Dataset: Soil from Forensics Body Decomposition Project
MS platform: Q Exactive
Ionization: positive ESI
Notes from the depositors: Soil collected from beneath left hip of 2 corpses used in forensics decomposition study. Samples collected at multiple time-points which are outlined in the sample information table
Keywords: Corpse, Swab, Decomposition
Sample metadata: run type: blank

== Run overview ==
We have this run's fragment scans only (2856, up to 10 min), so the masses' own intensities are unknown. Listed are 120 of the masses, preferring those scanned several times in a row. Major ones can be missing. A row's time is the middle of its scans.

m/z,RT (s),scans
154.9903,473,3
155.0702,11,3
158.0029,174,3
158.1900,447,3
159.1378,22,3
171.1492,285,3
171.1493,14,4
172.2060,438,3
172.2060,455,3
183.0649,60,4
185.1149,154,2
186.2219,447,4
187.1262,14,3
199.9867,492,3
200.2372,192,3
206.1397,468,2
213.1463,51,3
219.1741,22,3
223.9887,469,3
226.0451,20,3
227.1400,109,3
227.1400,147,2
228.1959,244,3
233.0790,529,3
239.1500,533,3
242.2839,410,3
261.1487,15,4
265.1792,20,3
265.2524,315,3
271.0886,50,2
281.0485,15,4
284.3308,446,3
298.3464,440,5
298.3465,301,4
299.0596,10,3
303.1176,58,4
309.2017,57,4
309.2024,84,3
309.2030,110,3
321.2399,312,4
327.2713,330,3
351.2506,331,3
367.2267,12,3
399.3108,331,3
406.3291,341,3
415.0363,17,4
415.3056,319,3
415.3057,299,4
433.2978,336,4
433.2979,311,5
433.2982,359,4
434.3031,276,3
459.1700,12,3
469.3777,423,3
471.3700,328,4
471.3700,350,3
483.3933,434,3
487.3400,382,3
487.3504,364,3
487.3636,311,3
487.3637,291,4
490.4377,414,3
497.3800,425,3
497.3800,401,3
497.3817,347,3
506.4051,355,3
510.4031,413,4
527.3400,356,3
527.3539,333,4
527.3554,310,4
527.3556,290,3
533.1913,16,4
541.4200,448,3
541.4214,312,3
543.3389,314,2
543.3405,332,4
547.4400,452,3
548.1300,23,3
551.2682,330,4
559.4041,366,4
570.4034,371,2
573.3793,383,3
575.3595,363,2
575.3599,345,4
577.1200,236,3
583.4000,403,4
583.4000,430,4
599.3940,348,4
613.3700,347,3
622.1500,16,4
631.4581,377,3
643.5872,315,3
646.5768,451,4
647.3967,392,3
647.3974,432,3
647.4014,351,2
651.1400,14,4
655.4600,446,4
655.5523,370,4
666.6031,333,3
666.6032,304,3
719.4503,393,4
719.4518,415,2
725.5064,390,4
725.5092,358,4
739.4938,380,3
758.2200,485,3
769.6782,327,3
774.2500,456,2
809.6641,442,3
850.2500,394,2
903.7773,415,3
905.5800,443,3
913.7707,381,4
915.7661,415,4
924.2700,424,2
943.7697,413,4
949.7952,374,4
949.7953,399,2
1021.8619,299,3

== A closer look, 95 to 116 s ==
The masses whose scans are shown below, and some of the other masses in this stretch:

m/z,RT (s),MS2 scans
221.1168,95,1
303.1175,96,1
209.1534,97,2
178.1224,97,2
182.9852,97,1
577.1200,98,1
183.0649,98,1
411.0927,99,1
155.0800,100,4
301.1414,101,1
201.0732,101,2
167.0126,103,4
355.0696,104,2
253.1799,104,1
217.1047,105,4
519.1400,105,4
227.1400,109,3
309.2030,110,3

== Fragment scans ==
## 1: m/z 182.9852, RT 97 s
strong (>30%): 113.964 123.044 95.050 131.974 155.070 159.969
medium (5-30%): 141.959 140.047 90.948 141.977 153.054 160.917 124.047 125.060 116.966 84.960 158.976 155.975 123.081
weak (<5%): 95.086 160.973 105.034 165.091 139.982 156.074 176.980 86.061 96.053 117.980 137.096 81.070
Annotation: Probably not a sample metabolite as such: iron adduct ion, FeC5H7N2O2+. (p = 0.78)

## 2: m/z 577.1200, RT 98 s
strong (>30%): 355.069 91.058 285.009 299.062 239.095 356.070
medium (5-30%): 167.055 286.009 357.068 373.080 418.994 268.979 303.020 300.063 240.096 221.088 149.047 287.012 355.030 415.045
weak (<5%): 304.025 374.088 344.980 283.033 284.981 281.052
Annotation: Reads as siloxane background ion. (p = 0.95)

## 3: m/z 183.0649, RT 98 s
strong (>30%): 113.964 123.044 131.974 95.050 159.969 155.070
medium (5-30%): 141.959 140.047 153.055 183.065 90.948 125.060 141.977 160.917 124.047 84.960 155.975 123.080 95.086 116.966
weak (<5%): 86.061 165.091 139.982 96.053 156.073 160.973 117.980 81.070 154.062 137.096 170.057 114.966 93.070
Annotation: Likely formula C9H10O4 ([M+H]+, ion C9H11O4+). Much of the strong signal is not assigned to this ion.

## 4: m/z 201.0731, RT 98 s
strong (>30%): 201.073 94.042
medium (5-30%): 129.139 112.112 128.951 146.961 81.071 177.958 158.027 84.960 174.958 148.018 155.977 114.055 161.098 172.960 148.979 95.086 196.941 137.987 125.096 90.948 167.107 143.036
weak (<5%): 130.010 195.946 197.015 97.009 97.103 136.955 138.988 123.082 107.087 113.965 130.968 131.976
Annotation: No formula scored well. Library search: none.

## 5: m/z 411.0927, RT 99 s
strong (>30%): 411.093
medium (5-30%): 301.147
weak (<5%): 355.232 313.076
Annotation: Ion formula probably C22H20ClN2O2S+. (p = 0.54).
Fragment ions: 411.093 C22H20ClN2O2S+ (precursor); 301.147 C21H19NO+•

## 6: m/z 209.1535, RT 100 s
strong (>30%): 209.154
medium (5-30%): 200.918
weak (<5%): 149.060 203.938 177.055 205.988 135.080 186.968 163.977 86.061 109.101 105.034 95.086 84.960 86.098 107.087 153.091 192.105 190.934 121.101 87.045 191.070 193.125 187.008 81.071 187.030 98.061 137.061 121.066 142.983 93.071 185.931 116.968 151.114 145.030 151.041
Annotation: Precursor loses C4H8 to 153.091. Small ions: 121.101 C9H13+, 109.101 C8H13+, 95.086 C7H11+, 81.071 C6H9+. No formula scored well. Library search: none.

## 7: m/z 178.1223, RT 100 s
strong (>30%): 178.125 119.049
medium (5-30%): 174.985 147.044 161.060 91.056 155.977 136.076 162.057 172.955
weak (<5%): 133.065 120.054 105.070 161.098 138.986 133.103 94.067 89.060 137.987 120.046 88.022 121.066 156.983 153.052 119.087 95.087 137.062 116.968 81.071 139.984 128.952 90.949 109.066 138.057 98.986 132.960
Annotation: Precursor loses C3H6 to 136.076, C2H7N to 133.065, C3H9N to 119.049. Small ions: 105.070 C8H9+. No formula scored well. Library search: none.

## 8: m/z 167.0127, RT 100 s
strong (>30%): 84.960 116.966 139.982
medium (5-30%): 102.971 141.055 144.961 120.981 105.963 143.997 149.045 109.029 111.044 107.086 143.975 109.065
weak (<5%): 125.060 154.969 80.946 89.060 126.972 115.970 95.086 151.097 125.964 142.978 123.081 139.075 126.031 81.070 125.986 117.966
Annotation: Reads as inorganic or metal-containing ion. (p = 0.80)

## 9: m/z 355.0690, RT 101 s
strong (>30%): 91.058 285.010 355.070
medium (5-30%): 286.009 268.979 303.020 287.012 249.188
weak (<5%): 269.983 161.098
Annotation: Reads as siloxane background ion. (p = 0.95)

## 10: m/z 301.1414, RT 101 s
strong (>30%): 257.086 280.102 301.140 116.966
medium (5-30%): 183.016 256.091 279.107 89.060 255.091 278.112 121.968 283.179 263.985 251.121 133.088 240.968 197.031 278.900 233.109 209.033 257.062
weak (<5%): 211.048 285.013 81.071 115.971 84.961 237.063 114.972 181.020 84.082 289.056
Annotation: Composition C16H22NaO4+; not identified further. Another ion of the same compound would help confirm this. Much of the strong signal is not assigned to this ion.

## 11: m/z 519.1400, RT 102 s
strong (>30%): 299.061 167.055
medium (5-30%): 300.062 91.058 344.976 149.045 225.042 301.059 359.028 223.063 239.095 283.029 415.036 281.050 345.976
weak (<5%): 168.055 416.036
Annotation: Reads as siloxane background ion. (p = 0.95)

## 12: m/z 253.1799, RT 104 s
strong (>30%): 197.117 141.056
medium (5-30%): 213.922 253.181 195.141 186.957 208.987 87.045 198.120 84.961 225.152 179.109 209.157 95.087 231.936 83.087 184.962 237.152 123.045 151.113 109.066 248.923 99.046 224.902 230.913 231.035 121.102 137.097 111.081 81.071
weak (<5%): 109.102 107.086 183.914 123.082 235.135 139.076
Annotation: Composition C15H25O3+; not identified further.

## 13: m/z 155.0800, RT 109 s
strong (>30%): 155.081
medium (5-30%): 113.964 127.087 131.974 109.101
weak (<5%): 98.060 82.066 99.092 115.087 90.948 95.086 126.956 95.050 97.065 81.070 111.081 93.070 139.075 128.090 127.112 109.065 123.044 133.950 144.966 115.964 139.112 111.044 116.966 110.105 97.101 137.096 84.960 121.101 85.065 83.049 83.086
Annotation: Small ions: 115.087 C5H11N2O+, 111.081 C7H11O+, 109.065 C7H9O+, 99.092 C5H11N2+, 98.060 C5H8NO+, 97.065 C6H9O+, 95.050 C6H7O+. No formula scored well. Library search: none.

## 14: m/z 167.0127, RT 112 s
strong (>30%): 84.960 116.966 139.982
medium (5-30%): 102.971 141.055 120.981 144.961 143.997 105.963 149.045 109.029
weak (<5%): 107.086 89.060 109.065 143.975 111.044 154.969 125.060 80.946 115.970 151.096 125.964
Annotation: Reads as inorganic or metal-containing ion. (p = 0.80)

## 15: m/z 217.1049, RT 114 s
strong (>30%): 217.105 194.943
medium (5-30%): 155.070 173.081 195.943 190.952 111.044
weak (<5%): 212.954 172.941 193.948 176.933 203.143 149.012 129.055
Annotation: Reads as inorganic or metal-containing ion. A better scan would help confirm this. (p = 0.78)

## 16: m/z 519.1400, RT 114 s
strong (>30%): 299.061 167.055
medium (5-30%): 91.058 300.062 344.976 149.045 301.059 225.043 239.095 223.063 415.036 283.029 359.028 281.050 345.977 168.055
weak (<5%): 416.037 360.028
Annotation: Reads as siloxane background ion. (p = 0.95)

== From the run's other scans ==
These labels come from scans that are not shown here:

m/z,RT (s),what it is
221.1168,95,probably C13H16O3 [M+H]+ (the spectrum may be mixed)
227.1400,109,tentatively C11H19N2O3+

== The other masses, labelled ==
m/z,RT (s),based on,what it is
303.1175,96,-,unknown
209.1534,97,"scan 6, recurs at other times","unknown (perhaps background, or a peak's tail)"
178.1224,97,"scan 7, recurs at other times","unknown (perhaps background, or a peak's tail)"
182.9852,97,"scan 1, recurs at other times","probably an iron adduct ion (perhaps background, or a peak's tail)"
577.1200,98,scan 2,probably a siloxane background ion
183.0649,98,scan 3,probably C9H10O4 [M+H]+ (the spectrum may be mixed)
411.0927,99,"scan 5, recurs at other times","tentatively C22H20ClN2O2S+ (perhaps background, or a peak's tail)"
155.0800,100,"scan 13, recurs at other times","unknown (perhaps background, or a peak's tail)"
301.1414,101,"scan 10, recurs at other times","probably C16H22NaO4+ (the spectrum may be mixed) (perhaps background, or a peak's tail)"
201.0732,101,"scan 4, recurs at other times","unknown (perhaps background, or a peak's tail)"
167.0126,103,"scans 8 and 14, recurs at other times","probably an inorganic or metal-containing ion (perhaps background, or a peak's tail)"
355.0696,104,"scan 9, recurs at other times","probably a siloxane background ion (perhaps background, or a peak's tail)"
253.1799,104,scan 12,probably C15H25O3+
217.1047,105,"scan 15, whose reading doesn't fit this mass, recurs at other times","unknown (perhaps background, or a peak's tail)"
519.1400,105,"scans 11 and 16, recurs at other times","probably a siloxane background ion (perhaps background, or a peak's tail)"
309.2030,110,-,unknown